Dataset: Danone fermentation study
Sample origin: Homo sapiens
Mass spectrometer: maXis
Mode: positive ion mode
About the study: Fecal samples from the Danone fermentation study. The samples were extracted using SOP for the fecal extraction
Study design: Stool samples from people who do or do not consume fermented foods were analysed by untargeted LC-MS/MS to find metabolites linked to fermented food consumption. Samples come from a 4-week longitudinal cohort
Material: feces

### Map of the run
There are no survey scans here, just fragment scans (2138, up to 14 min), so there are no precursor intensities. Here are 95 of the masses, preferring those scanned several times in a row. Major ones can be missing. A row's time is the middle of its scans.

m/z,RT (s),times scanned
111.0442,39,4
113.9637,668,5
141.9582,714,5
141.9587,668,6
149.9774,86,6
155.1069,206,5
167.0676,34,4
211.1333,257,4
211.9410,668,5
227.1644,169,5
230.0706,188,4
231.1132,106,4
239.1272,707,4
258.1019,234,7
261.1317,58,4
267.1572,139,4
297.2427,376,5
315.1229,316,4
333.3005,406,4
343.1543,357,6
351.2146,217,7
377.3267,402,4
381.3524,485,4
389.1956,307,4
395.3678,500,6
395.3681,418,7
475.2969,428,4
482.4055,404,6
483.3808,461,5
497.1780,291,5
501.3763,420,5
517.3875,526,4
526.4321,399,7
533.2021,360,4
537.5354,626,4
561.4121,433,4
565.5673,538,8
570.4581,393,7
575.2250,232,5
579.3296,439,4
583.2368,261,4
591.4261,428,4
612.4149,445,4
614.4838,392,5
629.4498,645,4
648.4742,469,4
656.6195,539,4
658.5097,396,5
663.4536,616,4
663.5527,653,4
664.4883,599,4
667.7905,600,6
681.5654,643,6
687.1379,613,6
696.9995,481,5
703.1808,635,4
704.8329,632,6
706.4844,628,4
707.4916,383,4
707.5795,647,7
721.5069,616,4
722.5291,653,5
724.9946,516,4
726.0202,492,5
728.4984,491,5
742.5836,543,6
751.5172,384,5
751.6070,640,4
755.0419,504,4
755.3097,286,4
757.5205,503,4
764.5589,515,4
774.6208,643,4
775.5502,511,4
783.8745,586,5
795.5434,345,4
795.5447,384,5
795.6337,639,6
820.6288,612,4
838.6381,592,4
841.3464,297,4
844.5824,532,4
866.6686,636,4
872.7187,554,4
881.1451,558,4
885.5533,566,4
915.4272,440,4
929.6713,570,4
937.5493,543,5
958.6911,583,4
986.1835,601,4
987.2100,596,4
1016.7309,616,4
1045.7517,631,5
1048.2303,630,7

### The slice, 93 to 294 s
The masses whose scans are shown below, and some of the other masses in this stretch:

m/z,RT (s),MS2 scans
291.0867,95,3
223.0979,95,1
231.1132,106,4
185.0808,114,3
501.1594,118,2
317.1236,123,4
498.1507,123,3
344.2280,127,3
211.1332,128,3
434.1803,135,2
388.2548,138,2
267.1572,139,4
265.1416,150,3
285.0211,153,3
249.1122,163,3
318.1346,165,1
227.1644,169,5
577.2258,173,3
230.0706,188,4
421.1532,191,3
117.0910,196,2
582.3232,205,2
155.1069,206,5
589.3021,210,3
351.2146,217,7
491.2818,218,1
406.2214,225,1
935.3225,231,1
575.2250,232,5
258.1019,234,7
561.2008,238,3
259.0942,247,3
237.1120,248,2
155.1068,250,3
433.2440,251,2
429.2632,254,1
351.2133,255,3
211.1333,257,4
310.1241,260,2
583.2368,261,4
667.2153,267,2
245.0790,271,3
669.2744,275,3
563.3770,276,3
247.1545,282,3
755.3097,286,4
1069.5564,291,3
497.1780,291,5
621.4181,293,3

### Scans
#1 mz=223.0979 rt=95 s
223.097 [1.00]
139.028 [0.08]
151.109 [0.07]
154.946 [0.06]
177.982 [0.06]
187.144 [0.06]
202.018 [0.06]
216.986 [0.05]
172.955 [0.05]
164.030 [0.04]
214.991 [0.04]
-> Ion formula probably C12H15O4+. This scan alone may not settle the call.

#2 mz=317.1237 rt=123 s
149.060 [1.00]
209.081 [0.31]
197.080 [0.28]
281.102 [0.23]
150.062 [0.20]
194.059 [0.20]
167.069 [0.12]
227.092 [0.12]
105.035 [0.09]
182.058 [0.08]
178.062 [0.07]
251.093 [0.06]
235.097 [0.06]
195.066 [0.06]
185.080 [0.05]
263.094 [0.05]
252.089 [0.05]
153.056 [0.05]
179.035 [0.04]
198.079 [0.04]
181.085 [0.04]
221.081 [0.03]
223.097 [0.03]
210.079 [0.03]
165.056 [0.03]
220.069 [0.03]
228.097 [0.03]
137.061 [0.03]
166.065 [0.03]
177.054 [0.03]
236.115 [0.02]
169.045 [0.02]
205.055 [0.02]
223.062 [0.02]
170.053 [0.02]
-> Ion formula C14H21O8+; adduct and structure open. May be an in-source fragment. (p = 0.98).
Assigned peaks:
  149.060 C9H9O2+
  185.080 C9H13O4+
  195.066 C10H11O4+
  197.080 C10H13O4+
  209.081 C11H13O4+
  227.092 C11H15O5+
  235.097 C13H15O4+
  281.102 C14H17O6+

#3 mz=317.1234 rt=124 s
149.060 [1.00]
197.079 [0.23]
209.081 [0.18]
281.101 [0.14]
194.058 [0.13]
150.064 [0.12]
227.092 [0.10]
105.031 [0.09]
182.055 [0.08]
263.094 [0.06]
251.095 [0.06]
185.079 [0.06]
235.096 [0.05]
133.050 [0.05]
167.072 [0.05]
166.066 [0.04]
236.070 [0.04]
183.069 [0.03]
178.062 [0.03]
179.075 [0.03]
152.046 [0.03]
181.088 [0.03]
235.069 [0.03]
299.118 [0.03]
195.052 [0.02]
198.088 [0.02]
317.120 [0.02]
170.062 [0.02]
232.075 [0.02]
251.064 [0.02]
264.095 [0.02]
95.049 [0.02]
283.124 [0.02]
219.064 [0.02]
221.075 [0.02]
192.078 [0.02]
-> Ion formula C14H21O8+; adduct and structure open. May be an in-source fragment. (p = 0.98).
Assigned peaks:
  133.050 C5H9O4+
  149.060 C9H9O2+
  194.058 C10H10O4+•
  197.079 C10H13O4+
  209.081 C11H13O4+
  227.092 C11H15O5+
  235.096 C13H15O4+
  281.101 C14H17O6+
  317.120 C14H21O8+ precursor

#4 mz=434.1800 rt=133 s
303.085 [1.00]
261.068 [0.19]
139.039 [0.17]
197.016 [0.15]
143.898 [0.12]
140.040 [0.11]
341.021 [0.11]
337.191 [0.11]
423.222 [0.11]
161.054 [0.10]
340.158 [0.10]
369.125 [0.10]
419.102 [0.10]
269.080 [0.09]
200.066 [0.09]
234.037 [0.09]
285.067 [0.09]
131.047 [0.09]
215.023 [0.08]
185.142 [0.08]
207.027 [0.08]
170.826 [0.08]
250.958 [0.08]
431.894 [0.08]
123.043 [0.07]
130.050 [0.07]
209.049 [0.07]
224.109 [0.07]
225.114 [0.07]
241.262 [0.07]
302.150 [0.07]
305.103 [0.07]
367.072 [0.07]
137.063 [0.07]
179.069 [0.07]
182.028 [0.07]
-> Fragments with one fitting formula: 139.039 C7H7O3+, 130.050 C5H8NO3+.

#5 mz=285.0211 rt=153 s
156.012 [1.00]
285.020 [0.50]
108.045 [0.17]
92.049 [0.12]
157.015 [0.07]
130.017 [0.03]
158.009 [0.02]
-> [M+H]+ of C10H9ClN4O2S: Sulfachloropyridazine, Nc1ccc(S(=O)(=O)Nc2ccc(Cl)nn2)cc1. (p = 0.91).
Possible structures for C10H9ClN4O2S [M+H]+ (probability):
  91% Sulfachloropyridazine, Nc1ccc(S(=O)(=O)Nc2ccc(Cl)nn2)cc1
  4% Sulfaclozine, Nc1ccc(S(=O)(=O)Nc2cncc(Cl)n2)cc1
  5% something else
Assigned peaks:
  92.049 C6H6N+ (*c1ccc(N)cc1)
  108.045 C6H6NO+
  156.012 C6H6NO2S+ (*S(=O)(=O)c1ccc(N)cc1)
  285.020 C10H10ClN4O2S+ precursor

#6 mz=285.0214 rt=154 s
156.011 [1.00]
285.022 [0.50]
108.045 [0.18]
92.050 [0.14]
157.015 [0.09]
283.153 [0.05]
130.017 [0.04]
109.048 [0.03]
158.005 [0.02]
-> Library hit: Sulfachloropyridazine; C10H9ClN4O2S; [M+H]+; Nc1ccc(S(=O)(=O)Nc2ccc(Cl)nn2)cc1. Could also be Sulfaclozine (Nc1ccc(S(=O)(=O)Nc2cncc(Cl)n2)cc1).
Assigned peaks:
  92.050 C6H6N+
  108.045 C6H6NO+
  130.017 C4H5ClN3+
  156.011 C6H6NO2S+
  285.022 C10H10ClN4O2S+ precursor

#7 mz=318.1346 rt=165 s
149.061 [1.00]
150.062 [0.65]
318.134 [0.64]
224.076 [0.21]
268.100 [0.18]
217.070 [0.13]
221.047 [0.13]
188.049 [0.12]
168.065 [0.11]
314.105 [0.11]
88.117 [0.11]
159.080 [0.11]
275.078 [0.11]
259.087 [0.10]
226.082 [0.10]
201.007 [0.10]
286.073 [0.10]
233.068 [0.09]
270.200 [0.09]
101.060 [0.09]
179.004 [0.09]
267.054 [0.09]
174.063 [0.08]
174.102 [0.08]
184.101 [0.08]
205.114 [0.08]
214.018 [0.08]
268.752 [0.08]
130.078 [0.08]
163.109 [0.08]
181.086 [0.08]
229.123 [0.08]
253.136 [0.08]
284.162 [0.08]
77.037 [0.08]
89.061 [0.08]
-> Fragments with one fitting formula: 174.102 C10H12N3+, 101.060 C5H9O2+.

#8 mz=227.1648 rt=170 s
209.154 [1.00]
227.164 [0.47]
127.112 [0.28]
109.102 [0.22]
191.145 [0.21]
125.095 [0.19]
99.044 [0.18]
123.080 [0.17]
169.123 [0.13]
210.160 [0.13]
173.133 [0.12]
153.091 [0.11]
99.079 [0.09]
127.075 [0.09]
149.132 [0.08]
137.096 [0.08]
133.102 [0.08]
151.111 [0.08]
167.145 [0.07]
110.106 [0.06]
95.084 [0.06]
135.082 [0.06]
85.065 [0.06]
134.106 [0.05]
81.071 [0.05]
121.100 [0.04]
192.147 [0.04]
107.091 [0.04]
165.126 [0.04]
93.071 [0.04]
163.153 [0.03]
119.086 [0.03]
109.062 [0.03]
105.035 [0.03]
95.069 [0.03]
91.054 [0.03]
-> Ion formula C13H23O3+; adduct and structure open. (p = 1.00).
Assigned peaks:
  85.065 C5H9O+
  99.044 C5H7O2+
  109.102 C8H13+
  121.100 C9H13+
  123.080 C8H11O+
  125.095 C8H13O+
  127.075 C7H11O2+
  127.112 C8H15O+
  137.096 C9H13O+
  149.132 C11H17+
  151.111 C10H15O+
  153.091 C9H13O2+
  169.123 C10H17O2+
  173.133 C13H17+
  209.154 C13H21O2+
  227.164 C13H23O3+ precursor

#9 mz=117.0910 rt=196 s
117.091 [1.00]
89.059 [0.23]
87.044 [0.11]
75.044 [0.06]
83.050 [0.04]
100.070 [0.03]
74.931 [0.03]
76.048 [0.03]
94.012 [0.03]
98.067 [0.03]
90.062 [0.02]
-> Likely formula C6H12O2 ([M+H]+, ion C6H13O2+). (p = 0.95).
Possible structures for C6H12O2 [M+H]+ (probability):
  37% hexanoate, CCCCCC(=O)O
  7% 4-Methylvaleric acid, CC(C)CCC(=O)O
  4% 2-Methylvaleric Acid, CCCC(C)C(=O)O
  3% 2,2-dimethylbutyric acid, CCC(C)(C)C(=O)O
  3% 2-ethylbutyric acid, CCC(CC)C(=O)O
  46% something else
Assigned peaks:
  75.044 C3H7O2+
  83.050 C5H7O+
  87.044 C4H7O2+
  89.059 C4H9O2+
  117.091 C6H13O2+ precursor

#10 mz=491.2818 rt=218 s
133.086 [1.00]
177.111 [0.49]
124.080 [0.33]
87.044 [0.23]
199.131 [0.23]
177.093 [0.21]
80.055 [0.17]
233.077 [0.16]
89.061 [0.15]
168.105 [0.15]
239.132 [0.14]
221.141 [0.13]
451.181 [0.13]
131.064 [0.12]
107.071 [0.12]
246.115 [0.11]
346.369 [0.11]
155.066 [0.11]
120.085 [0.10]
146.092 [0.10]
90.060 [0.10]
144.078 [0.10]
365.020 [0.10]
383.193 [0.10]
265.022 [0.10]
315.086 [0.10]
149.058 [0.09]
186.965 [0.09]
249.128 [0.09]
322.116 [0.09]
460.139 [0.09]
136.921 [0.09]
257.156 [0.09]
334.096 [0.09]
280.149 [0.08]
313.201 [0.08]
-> Fragments with one fitting formula: 133.086 C6H13O3+, 107.071 C4H11O3+, 87.044 C4H7O2+.

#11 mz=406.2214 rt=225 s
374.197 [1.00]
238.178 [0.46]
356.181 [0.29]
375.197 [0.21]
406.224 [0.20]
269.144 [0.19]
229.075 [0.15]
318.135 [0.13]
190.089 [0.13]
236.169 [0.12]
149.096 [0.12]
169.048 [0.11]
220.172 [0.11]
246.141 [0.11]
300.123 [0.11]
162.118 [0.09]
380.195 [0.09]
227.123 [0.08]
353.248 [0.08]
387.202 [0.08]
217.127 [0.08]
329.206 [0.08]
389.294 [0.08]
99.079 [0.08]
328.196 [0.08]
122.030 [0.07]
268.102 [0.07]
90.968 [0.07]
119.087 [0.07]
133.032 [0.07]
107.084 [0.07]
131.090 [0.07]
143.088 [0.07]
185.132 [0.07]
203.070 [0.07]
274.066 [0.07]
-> Ion formula probably C22H32NO6+. (p = 0.60).
Assigned peaks:
  149.096 C10H13O+
  185.132 C14H17+
  203.070 C12H11O3+
  238.178 C14H24NO2+
  246.141 C19H18+•
  374.197 C21H28NO5+
  406.224 C22H32NO6+ precursor

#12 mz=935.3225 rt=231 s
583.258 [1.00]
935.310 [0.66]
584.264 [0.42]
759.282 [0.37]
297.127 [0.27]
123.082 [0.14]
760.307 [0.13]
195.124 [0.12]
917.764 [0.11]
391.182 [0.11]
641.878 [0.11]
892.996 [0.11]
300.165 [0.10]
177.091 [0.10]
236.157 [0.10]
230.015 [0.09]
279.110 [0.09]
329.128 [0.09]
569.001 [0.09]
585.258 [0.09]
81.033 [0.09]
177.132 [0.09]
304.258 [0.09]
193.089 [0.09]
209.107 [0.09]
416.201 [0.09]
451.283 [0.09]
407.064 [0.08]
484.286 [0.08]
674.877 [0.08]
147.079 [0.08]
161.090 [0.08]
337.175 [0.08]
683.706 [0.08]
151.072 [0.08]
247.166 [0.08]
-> Fragments with one fitting formula: 81.033 C5H5O+.

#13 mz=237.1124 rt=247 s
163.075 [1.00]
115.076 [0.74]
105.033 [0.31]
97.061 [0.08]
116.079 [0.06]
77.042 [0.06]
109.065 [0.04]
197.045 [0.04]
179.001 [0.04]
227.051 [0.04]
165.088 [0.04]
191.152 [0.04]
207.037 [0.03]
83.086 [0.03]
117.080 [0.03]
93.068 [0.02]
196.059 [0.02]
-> Likely formula C13H16O4 ([M+H]+, ion C13H17O4+). (p = 0.97).
Possible structures for C13H16O4 [M+H]+ (probability):
  11% 3-propanoyloxypropyl benzoate, CCC(=O)OCCCOC(=O)c1ccccc1
  5% CC(=O)COCC(C)OC(=O)c1ccccc1 (in silico)
  84% something else
Assigned peaks:
  105.033 C7H5O+
  115.076 C6H11O2+
  163.075 C10H11O2+

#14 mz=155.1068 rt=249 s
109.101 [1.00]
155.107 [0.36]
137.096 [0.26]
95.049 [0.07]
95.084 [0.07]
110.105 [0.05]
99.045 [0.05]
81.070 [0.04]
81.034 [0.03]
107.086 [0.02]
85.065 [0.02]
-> Ion formula C9H15O2+; adduct and structure open. (p = 1.00).
Assigned peaks:
  95.049 C6H7O+
  99.045 C5H7O2+
  109.101 C8H13+
  137.096 C9H13O+
  155.107 C9H15O2+ precursor

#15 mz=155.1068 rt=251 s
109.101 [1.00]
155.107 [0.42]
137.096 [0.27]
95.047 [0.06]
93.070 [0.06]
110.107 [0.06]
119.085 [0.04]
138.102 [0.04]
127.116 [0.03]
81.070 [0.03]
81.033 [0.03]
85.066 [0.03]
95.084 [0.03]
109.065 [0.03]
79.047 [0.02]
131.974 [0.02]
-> Likely formula C9H14O2 ([M+H]+, ion C9H15O2+). (p = 0.97).
Possible structures for C9H14O2 [M+H]+ (probability):
  43% 2-nonen-4-olide, CCCCCC1C=CC(=O)O1
  5% 2-butan-2-yl-2,3-dihydropyran-6-one, CCC(C)C1CC=CC(=O)O1
  3% 2-butyl-3-methyl-2H-furan-5-one, CCCCC1OC(=O)C=C1C
  49% something else
Assigned peaks:
  93.070 C7H9+
  109.101 C8H13+
  137.096 C9H13O+
  155.107 C9H15O2+ precursor

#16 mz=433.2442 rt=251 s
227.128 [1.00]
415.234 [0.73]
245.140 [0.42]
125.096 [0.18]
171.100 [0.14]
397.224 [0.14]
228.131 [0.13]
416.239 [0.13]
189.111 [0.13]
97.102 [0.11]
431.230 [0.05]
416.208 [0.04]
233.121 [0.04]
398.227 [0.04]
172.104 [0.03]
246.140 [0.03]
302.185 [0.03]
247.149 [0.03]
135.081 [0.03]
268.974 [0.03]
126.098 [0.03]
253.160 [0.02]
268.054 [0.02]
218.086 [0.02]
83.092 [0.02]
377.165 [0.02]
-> Ion formula probably C21H37O9+.
Assigned peaks:
  125.096 C8H13O+
  171.100 C9H15O3+
  189.111 C9H17O4+
  227.128 C12H19O4+
  397.224 C21H33O7+
  415.234 C21H35O8+

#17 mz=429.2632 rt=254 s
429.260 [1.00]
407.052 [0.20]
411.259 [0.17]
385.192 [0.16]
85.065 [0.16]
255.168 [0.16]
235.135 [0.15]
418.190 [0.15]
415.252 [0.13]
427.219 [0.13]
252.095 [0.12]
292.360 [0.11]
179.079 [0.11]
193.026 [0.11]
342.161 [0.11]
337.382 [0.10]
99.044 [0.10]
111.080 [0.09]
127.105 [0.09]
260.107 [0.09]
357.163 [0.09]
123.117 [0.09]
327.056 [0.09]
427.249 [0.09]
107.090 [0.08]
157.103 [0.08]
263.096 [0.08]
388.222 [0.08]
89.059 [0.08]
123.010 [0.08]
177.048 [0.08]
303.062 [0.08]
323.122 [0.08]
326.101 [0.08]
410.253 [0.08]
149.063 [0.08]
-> Ion formula probably C24H38NaO5+. This ion alone may not settle the call.

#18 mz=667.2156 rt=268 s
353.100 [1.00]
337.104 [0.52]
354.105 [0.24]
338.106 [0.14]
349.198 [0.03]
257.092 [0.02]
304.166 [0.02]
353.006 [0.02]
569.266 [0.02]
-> Level 4: C22H43N4O15S2+.

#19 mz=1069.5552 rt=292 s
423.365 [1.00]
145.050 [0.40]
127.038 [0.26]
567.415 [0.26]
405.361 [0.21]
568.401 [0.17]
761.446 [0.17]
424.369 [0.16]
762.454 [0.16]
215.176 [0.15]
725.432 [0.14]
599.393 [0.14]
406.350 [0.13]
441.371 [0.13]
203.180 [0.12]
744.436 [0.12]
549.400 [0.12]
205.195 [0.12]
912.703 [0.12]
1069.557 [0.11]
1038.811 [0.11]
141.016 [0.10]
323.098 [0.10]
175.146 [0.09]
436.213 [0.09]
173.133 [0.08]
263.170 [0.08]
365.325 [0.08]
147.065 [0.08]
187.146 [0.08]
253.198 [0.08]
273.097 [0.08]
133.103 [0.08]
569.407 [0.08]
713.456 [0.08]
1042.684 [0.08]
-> Ion formula probably C54H85O21+.

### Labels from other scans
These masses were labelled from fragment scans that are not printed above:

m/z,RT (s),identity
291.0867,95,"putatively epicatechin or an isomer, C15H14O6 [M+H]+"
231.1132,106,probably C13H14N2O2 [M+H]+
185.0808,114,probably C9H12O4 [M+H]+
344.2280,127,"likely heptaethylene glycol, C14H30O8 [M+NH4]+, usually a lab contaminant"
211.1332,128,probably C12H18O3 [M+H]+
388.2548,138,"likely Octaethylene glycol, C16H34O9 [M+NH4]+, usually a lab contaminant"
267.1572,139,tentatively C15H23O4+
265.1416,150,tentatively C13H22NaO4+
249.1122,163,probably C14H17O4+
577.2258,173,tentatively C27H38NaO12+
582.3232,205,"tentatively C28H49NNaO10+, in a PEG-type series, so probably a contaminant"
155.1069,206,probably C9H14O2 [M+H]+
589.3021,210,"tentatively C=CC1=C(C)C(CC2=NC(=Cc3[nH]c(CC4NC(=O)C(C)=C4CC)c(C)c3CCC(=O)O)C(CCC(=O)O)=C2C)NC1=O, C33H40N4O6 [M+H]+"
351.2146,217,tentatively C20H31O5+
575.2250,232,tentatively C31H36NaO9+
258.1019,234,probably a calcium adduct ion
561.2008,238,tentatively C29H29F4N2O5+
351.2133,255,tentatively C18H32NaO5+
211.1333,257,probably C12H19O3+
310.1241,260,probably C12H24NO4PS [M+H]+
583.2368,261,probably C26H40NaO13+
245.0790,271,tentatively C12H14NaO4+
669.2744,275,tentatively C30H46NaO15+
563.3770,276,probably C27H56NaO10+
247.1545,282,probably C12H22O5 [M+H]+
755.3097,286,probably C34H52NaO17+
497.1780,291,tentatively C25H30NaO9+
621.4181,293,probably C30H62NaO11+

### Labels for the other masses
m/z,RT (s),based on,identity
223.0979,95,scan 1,tentatively C12H15O4+
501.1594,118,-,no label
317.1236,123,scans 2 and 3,C14H21O8+
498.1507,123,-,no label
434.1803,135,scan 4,no label
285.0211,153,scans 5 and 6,"Sulfachloropyridazine, C10H9ClN4O2S [M+H]+, often an added standard"
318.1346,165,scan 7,no label
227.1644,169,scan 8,C13H23O3+
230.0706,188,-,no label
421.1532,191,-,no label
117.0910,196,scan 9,probably C6H12O2 [M+H]+
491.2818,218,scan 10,no label
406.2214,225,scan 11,tentatively C22H32NO6+
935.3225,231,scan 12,no label
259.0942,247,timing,probably [M+Na]+ of the molecule that gives 237.1120 (C13H16O4)
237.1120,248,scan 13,probably C13H16O4 [M+H]+
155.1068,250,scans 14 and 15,probably C9H14O2 [M+H]+
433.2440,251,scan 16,tentatively C21H37O9+
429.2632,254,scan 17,tentatively C24H38NaO5+
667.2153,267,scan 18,C22H43N4O15S2+
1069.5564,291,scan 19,tentatively C54H85O21+

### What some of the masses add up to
- At 248 s, 2 masses probably come from one molecule, C13H16O4: 237.1120 [M+H]+ and 259.0942 [M+Na]+.